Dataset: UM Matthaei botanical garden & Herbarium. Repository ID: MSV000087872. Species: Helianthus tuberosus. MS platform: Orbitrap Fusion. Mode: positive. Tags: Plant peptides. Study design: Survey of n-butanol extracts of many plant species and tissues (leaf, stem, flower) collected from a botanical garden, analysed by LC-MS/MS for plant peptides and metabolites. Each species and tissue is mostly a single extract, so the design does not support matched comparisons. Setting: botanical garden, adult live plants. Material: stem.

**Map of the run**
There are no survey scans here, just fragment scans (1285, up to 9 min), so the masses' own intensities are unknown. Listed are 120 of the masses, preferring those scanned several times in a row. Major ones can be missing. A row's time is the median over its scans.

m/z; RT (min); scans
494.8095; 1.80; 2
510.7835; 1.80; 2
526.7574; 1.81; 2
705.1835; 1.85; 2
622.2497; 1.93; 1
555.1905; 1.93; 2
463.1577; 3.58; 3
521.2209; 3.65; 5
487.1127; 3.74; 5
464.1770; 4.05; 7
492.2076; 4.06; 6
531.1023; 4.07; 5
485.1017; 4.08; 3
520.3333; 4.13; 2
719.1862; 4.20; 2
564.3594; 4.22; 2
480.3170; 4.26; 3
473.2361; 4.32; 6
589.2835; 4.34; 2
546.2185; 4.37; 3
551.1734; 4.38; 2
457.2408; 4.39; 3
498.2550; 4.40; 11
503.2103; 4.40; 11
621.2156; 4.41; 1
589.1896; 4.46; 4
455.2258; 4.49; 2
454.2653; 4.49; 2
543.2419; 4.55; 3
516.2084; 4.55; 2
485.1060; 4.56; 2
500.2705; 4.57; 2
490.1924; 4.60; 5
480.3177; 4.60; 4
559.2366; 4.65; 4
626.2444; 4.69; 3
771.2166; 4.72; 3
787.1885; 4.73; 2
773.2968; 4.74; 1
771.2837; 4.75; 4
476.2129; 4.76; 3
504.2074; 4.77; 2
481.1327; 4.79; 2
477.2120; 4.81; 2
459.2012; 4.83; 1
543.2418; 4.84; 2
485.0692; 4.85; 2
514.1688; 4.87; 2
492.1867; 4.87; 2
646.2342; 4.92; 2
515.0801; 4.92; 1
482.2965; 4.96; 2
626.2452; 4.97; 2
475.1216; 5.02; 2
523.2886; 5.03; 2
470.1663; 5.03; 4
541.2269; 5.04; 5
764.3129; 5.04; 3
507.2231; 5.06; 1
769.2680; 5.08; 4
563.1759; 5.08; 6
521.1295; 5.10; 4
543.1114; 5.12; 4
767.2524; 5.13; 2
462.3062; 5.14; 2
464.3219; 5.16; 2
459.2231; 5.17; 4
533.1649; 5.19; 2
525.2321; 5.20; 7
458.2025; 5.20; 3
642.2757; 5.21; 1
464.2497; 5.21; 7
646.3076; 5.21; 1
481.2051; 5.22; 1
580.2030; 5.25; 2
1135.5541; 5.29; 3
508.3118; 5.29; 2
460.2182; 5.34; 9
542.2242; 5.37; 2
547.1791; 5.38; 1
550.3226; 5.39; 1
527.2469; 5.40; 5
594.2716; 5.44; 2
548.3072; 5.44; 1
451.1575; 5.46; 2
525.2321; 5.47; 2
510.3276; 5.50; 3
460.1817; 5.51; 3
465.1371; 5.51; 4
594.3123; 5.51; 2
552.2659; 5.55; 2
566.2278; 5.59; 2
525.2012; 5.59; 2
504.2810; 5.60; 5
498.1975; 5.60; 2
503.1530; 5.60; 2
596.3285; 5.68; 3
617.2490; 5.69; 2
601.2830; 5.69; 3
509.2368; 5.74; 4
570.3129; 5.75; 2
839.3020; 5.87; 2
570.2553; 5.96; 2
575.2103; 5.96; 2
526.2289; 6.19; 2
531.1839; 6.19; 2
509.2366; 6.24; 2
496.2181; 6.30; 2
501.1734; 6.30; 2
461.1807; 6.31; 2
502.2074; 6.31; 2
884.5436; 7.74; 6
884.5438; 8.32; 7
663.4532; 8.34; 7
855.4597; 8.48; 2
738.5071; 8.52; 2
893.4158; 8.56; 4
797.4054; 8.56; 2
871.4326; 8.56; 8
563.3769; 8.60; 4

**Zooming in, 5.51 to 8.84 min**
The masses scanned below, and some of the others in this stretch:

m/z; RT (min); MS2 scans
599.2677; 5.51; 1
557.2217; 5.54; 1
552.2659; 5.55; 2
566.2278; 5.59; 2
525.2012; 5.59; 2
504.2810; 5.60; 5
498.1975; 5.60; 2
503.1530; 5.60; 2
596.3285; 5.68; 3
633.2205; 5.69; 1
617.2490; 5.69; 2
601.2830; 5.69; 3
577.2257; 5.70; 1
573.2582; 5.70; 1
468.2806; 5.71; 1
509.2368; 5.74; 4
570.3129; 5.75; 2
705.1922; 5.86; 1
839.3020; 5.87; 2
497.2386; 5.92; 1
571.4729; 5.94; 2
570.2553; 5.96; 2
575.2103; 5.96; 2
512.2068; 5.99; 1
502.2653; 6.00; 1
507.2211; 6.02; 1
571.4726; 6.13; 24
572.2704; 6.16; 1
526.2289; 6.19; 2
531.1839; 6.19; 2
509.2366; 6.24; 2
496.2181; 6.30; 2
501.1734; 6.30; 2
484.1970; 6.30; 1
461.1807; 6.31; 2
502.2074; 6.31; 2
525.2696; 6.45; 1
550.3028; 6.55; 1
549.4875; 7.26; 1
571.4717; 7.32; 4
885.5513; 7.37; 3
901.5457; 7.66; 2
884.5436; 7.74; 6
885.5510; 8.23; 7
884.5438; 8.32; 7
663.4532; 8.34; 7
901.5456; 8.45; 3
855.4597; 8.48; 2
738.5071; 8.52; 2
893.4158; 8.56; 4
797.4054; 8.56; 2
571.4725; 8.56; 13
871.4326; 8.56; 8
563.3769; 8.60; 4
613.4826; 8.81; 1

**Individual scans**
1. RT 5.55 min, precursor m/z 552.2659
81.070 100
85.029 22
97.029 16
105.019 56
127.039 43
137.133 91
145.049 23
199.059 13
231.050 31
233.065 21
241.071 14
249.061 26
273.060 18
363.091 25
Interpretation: Assigned product ions: 249.061 C9H13O8+, 231.050 C9H11O7+, 137.133 C10H17+, 127.039 C6H7O3+, 105.019 C3H5O4+, 81.070 C6H9+. Likely formula C24H38O13 ([M+NH4]+, ion C24H42NO13+). Confidence 0.96. Likely class: Fatty Acyls.

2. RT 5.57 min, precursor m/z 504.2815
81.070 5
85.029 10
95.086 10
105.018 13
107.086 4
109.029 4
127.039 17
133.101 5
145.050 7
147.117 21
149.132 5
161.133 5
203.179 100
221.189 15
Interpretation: Likely formula C24H38O10 ([M+NH4]+, ion C24H42NO10+). Confidence 0.99. Likely class: Prenol lipids.

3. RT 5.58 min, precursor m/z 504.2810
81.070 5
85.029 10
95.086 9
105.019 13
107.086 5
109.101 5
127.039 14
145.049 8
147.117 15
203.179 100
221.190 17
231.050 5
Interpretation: Likely formula C24H38O10 ([M+NH4]+, ion C24H42NO10+). Confidence 0.99. Likely class: Prenol lipids.

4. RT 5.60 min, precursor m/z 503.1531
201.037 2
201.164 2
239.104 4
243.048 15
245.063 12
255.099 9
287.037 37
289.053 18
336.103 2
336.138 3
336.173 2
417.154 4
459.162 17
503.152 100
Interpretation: Likely formula C23H28O11 ([M+Na]+, ion C23H28NaO11+). Confidence 0.97.

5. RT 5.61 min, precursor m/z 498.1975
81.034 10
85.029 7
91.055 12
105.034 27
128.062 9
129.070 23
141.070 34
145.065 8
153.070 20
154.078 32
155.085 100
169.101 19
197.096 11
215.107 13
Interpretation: Elutes with scan 4, and together they fit one molecule, C23H28O11, as [M+Na]+ there and [M+NH4]+ here. That would make the ion C23H32NO11+.

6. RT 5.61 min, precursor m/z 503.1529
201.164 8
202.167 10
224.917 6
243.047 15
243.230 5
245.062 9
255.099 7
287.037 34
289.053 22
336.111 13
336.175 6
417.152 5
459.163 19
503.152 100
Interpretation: Assigned ions: 459.163 C22H28NaO9+, 289.053 C9H14NaO9+, 287.037 C9H12NaO9+, 243.047 C8H12NaO7+. Likely formula C23H28O11 ([M+Na]+, ion C23H28NaO11+). Confidence 0.94.

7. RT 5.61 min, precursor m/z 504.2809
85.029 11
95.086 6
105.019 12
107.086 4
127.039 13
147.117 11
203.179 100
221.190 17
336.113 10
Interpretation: Likely formula C24H38O10 ([M+NH4]+, ion C24H42NO10+). Confidence 0.96. Likely class: Prenol lipids.

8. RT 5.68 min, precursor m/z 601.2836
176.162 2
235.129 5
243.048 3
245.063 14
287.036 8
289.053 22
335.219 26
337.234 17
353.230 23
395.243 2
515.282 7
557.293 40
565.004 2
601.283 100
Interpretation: Neutral losses: C3H2O3 to 515.282. Likely formula C27H46O13 ([M+Na]+, ion C27H46NaO13+). Confidence 0.87.

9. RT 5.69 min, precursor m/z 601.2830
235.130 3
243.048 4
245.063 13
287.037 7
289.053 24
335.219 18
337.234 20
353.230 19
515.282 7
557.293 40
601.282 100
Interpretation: Neutral losses: CO2 to 557.293, C3H2O3 to 515.282. Likely formula C27H46O13 ([M+Na]+, ion C27H46NaO13+). Confidence 0.87.

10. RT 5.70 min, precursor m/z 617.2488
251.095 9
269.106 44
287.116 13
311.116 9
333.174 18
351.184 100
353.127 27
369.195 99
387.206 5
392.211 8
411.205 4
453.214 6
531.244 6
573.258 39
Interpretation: Neutral losses: CO2 to 573.258. Tentative formulas, best first: C26H41N4O11S+ 0.13.

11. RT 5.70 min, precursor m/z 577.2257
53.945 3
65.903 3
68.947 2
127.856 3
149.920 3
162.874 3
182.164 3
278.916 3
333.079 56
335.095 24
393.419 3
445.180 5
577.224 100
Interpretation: Assigned product ions: 335.095 C11H20NaO10+, 333.079 C11H18NaO10+. Tentative composition C27H38NaO12+. Confidence 0.80.
Possible structures for C27H38O12 [M+Na]+ (probability): Ssioriside, COc1cc(CC(CO)C(COC2OCC(O)C(O)C2O)Cc2cc(OC)c(O)c(OC)c2)cc(OC)c1O: 0.16; something else: 0.84

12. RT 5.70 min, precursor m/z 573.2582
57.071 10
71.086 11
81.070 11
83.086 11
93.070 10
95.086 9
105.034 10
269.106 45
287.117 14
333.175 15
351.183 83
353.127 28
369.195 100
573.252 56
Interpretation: By mass alone: 93.070 C7H9+, 83.086 C6H11+, 81.070 C6H9+, 71.086 C5H11+, 57.071 C4H9+. Tentative formulas, best first: C24H45O13S+ 0.22.

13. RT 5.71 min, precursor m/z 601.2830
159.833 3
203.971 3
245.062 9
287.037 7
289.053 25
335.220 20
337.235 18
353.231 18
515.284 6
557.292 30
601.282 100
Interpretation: Neutral losses: C3H2O3 to 515.284. Fragment formulas: 557.292 C26H46NaO11+, 289.053 C9H14NaO9+. Likely formula C27H46O13 ([M+Na]+, ion C27H46NaO13+). Confidence 0.87.

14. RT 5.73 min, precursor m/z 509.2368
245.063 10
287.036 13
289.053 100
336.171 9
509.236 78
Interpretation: Tentative composition C24H38NaO10+. This scan alone may not settle the call. Confidence 0.76.

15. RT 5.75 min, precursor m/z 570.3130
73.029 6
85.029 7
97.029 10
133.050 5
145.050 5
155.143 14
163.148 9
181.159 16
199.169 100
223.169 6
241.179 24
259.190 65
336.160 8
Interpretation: Peaks explained: 259.190 C14H27O4+, 199.169 C12H23O2+. Likely formula C25H44O13 ([M+NH4]+, ion C25H48NO13+). Confidence 0.91.

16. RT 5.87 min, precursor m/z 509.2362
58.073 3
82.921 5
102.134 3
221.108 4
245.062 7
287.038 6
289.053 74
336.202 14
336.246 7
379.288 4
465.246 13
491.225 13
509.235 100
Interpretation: Neutral losses: H2O to 491.225, CO2 to 465.246. Tentative composition C24H38NaO10+. This scan alone may not settle the call. Confidence 0.76.

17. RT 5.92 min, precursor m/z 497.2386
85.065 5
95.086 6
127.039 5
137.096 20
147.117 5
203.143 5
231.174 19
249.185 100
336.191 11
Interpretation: Tentative composition C25H37O10+. Confidence 0.86.

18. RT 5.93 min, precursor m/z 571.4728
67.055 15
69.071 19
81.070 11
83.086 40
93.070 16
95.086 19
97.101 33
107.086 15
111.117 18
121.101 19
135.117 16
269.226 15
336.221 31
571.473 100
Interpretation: Tentative composition C37H63O4+.

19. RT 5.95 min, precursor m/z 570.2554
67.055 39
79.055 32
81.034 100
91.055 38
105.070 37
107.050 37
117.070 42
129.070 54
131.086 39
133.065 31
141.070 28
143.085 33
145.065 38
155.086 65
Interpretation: Assigned ions: 155.086 C12H11+, 129.070 C10H9+, 81.034 C5H5O+. Likely formula C27H36O12 ([M+NH4]+, ion C27H40NO12+). Confidence 0.80.

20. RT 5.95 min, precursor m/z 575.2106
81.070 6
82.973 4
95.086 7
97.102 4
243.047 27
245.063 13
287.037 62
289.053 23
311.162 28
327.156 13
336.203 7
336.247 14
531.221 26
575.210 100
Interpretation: Elutes with scan 19, and together they fit one molecule, C27H36O12, as [M+NH4]+ there and [M+Na]+ here. So this ion is probably C27H36NaO12+.

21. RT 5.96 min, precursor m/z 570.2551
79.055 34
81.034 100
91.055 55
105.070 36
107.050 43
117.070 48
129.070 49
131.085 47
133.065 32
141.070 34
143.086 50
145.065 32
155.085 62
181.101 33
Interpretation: Assigned ions: 155.085 C12H11+, 143.086 C11H11+, 129.070 C10H9+, 117.070 C9H9+, 91.055 C7H7+, 81.034 C5H5O+. Likely formula C27H36O12 ([M+NH4]+, ion C27H40NO12+). Confidence 0.80.

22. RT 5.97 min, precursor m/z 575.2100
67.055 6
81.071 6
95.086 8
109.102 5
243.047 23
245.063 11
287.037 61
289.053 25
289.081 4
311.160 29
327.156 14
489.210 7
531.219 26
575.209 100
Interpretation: Elutes with scan 19, and together they fit one molecule, C27H36O12, as [M+NH4]+ there and [M+Na]+ here. That would make the ion C27H36NaO12+.

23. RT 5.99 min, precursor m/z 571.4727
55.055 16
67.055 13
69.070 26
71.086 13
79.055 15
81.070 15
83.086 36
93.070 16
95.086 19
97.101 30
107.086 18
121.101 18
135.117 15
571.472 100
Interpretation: Tentative composition C37H63O4+.

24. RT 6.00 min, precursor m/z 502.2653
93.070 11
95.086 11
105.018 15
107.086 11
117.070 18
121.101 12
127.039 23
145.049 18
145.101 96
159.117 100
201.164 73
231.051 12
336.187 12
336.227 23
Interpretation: Likely formula C24H36O10 ([M+NH4]+, ion C24H40NO10+). Confidence 0.79. Likely class: Prenol lipids.

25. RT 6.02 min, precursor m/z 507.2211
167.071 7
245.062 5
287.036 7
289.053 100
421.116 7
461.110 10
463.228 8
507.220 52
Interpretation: Elutes with scan 24, and together they fit one molecule, C24H36O10, as [M+NH4]+ there and [M+Na]+ here. That would make the ion C24H36NaO10+.

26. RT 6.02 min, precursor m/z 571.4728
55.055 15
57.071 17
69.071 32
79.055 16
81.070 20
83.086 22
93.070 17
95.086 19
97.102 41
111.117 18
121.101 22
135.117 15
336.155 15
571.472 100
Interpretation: Tentative composition C37H63O4+.

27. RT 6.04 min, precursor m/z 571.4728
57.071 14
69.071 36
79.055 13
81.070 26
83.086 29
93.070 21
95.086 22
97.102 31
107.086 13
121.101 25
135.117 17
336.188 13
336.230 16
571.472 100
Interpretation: Tentative composition C37H63O4+.

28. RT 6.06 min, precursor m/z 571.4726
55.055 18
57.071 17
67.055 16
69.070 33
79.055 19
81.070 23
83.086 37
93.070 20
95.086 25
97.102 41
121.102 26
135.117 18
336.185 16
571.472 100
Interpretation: Tentative composition C37H63O4+.

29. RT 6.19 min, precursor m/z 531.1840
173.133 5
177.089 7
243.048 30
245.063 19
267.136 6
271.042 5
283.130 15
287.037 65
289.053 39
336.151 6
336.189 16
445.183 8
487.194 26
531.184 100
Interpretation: Likely formula C25H32O11 ([M+Na]+, ion C25H32NaO11+). Confidence 0.91.

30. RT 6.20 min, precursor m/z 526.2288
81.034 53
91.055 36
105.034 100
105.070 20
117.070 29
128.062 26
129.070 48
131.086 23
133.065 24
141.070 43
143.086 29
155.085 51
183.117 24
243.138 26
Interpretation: Appears at about the same time as scan 29, and together they fit one molecule, C25H32O11, as [M+Na]+ there and [M+NH4]+ here. So this ion is probably C25H36NO11+.

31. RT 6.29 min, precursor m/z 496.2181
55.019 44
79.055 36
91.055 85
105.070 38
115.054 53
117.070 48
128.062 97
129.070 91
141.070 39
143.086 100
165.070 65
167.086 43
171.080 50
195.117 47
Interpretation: Likely formula C24H30O10 ([M+NH4]+, ion C24H34NO10+). Confidence 0.99.

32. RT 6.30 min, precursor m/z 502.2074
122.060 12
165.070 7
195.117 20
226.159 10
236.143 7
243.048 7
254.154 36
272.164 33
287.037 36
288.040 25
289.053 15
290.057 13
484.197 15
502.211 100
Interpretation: Neutral losses: H2O to 484.197. Composition C26H32NO9+; not identified further. Another ion of the same compound would help confirm this. Confidence 0.96.

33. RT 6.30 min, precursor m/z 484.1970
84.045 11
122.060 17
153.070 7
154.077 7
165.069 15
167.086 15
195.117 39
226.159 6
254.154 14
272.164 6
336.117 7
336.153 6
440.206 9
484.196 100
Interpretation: The ion is best explained as C26H30NO8+.

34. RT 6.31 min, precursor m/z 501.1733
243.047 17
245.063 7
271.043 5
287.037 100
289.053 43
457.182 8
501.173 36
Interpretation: Appears at about the same time as scan 31, and the two masses fit one molecule, C24H30O10, as [M+NH4]+ there and [M+Na]+ here. The ion is then C24H30NaO10+.

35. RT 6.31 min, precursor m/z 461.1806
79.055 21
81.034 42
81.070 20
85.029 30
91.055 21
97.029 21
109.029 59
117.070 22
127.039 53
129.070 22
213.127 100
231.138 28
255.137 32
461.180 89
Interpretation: Assigned ions: 213.127 C15H17O+, 127.039 C6H7O3+, 109.029 C6H5O2+. Composition C24H29O9+; not identified further. Confidence 0.99.

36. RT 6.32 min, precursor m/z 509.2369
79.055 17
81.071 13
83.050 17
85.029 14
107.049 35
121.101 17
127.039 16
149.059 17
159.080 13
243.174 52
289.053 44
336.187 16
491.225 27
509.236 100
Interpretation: By mass alone: 121.101 C9H13+, 107.049 C7H7O+, 85.029 C4H5O2+, 83.050 C5H7O+, 79.055 C6H7+. Tentative formulas, best first: C24H38NaO10+ 0.44.

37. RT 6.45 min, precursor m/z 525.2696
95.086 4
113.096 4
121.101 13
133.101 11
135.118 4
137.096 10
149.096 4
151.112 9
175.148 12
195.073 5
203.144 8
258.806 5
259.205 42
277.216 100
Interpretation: Tentative composition C27H41O10+. The call may need more than this one scan. Confidence 0.60.

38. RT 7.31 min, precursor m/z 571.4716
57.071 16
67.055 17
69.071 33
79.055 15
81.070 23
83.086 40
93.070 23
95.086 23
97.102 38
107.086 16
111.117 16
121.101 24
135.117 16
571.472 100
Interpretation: Tentative composition C35H64NaO4+. Another ion of the same compound would help confirm this. Confidence 0.89.

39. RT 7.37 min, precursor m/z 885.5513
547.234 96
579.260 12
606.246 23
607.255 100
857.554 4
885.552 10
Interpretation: Peaks explained: 607.255 C35H35N4O6+, 579.260 C34H35N4O5+, 547.234 C33H31N4O4+. Tentatively Pheophytin-b, C=Cc1c(C)c2cc3nc(c4c5[nH]c(cc6nc(cc1[nH]2)C(C=O)=C6CC)c(C)c5C(=O)C4C(=O)OC)C(CCC(=O)OCC=C(C)CCCC(C)CCCC(C)CCCC(C)C)C3C or a related isomer (C55H72N4O6, [M+H]+). Confidence 0.67. Likely class: Tetrapyrroles and derivatives.

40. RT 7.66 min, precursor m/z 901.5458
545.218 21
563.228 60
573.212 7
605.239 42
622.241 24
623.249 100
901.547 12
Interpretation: Tentatively C=CC1=C(C)C2=NC1=CC1=NC(=C(CC)C1=CO)C=c1[nH]c3c(c1C)C(=O)C(O)(C(=O)OC)C=3C1=NC(=C2)C(C)C1CCC(=O)OCC=C(C)CCCC(C)CCCC(C)CCCC(C)C or a related isomer (C55H72N4O7, [M+H]+). Confidence 0.50.

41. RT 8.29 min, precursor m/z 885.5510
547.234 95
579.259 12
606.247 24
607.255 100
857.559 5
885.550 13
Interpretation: Fragment formulas: 857.559 C54H73N4O5+, 607.255 C35H35N4O6+, 579.259 C34H35N4O5+, 547.234 C33H31N4O4+. Tentatively Pheophytin-b, C=Cc1c(C)c2cc3nc(c4c5[nH]c(cc6nc(cc1[nH]2)C(C=O)=C6CC)c(C)c5C(=O)C4C(=O)OC)C(CCC(=O)OCC=C(C)CCCC(C)CCCC(C)CCCC(C)C)C3C or a related isomer (C55H72N4O6, [M+H]+). Confidence 0.67. Likely class: Tetrapyrroles and derivatives.

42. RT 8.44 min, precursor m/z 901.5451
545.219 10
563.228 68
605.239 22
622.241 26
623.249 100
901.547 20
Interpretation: Fragment formulas: 623.249 C35H35N4O7+, 605.239 C35H33N4O6+, 563.228 C33H31N4O5+. Tentatively C=CC1=C(C)C2=NC1=CC1=NC(=C(CC)C1=CO)C=c1[nH]c3c(c1C)C(=O)C(O)(C(=O)OC)C=3C1=NC(=C2)C(C)C1CCC(=O)OCC=C(C)CCCC(C)CCCC(C)CCCC(C)C or a related isomer (C55H72N4O7, [M+H]+). Confidence 0.51.

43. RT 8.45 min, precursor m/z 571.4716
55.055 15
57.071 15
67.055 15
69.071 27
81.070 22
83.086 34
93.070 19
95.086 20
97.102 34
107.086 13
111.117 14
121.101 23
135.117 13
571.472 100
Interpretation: Tentative composition C37H63O4+.

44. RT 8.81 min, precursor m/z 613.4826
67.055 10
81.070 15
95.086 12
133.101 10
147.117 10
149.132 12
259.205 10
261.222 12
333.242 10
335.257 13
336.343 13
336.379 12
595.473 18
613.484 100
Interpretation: Neutral losses: H2O to 595.473. Fragment formulas: 595.473 C39H63O4+, 261.222 C18H29O+, 95.086 C7H11+, 81.070 C6H9+. Likely formula C39H64O5 ([M+H]+, ion C39H65O5+). Confidence 0.84.

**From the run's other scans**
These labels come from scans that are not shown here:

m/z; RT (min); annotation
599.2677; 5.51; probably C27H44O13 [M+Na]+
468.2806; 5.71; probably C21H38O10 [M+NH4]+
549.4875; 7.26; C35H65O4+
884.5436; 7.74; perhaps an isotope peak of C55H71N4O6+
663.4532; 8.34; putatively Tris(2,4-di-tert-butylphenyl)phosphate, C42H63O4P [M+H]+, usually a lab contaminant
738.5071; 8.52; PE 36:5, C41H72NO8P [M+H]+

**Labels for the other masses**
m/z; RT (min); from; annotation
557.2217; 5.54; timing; probably [M+Na]+ of the molecule that gives 552.2659 (C24H38O13)
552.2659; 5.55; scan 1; probably C24H38O13 [M+NH4]+
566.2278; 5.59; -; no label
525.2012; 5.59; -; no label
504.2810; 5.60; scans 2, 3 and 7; probably C24H38O10 [M+NH4]+
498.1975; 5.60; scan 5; probably C23H28O11 [M+NH4]+
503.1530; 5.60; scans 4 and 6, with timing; probably [M+Na]+ of the molecule that gives 498.1975 (C23H28O11)
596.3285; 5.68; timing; probably [M+NH4]+ of the molecule that gives 601.2830 (C27H46O13)
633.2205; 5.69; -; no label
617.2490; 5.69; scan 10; no label
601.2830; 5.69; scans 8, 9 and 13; probably C27H46O13 [M+Na]+
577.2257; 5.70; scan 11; tentatively C27H38NaO12+
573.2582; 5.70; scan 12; no label
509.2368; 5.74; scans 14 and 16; tentatively C24H38NaO10+
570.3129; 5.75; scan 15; probably C25H44O13 [M+NH4]+
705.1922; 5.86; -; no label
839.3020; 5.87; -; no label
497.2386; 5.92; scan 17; tentatively C25H37O10+
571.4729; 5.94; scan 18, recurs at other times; tentatively C37H63O4+ (perhaps background, or a peak's tail)
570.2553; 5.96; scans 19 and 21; probably C27H36O12 [M+NH4]+
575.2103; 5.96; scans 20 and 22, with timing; probably [M+Na]+ of the molecule that gives 570.2553 (C27H36O12)
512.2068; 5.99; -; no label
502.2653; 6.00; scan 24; probably C24H36O10 [M+NH4]+
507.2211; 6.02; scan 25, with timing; probably [M+Na]+ of the molecule that gives 502.2653 (C24H36O10)
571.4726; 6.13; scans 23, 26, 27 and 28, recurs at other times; tentatively C37H63O4+ (perhaps background, or a peak's tail)
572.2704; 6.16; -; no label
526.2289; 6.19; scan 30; probably C25H32O11 [M+NH4]+
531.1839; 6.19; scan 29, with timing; probably [M+Na]+ of the molecule that gives 526.2289 (C25H32O11)
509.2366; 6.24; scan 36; no label
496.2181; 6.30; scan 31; probably C24H30O10 [M+NH4]+
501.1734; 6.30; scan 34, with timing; probably [M+Na]+ of the molecule that gives 496.2181 (C24H30O10)
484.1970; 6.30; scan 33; C26H30NO8+
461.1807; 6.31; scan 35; C24H29O9+
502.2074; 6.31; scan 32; probably C26H32NO9+
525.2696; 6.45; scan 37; tentatively C27H41O10+
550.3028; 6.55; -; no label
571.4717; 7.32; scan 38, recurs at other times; tentatively C35H64NaO4+ (perhaps background, or a peak's tail)
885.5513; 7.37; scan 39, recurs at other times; tentatively Pheophytin-b or an isomer, C55H72N4O6 [M+H]+ (perhaps background, or a peak's tail)
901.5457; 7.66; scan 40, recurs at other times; tentatively C=CC1=C(C)C2=NC1=CC1=NC(=C(CC)C1=CO)C=c1[nH]c3c(c1C)C(=O)C(O)(C(=O)OC)C=3C1=NC(=C2)C(C)C1CCC(=O)OCC=C(C)CCCC(C)CCCC(C)CCCC(C)C or an isomer, C55H72N4O7 [M+H]+ (perhaps background, or a peak's tail)
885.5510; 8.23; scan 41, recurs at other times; tentatively Pheophytin-b or an isomer, C55H72N4O6 [M+H]+ (perhaps background, or a peak's tail)
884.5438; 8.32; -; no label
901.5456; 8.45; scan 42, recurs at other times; tentatively C=CC1=C(C)C2=NC1=CC1=NC(=C(CC)C1=CO)C=c1[nH]c3c(c1C)C(=O)C(O)(C(=O)OC)C=3C1=NC(=C2)C(C)C1CCC(=O)OCC=C(C)CCCC(C)CCCC(C)CCCC(C)C or an isomer, C55H72N4O7 [M+H]+ (perhaps background, or a peak's tail)
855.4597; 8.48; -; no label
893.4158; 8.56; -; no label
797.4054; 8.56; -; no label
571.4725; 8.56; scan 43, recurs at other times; tentatively C37H63O4+ (perhaps background, or a peak's tail)
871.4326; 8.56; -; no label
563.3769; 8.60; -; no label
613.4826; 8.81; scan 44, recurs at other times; probably C39H64O5 [M+H]+ (perhaps background, or a peak's tail)

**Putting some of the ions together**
- At 5.55 min, 2 masses probably come from one molecule, C24H38O13: 552.2659 [M+NH4]+ and 557.2217 [M+Na]+.
- At 5.60 min, 2 masses probably come from one molecule, C23H28O11: 498.1975 [M+NH4]+ and 503.1530 [M+Na]+.
- At 5.69 min, 2 masses probably come from one molecule, C27H46O13: 601.2830 [M+Na]+ and 596.3285 [M+NH4]+.
- At 5.96 min, 2 masses probably come from one molecule, C27H36O12: 570.2553 [M+NH4]+ and 575.2103 [M+Na]+.
- At 6.00 min, 2 masses probably come from one molecule, C24H36O10: 502.2653 [M+NH4]+ and 507.2211 [M+Na]+.
- At 6.19 min, 2 masses probably come from one molecule, C25H32O11: 526.2289 [M+NH4]+ and 531.1839 [M+Na]+.
- At 6.30 min, 2 masses probably come from one molecule, C24H30O10: 496.2181 [M+NH4]+ and 501.1734 [M+Na]+.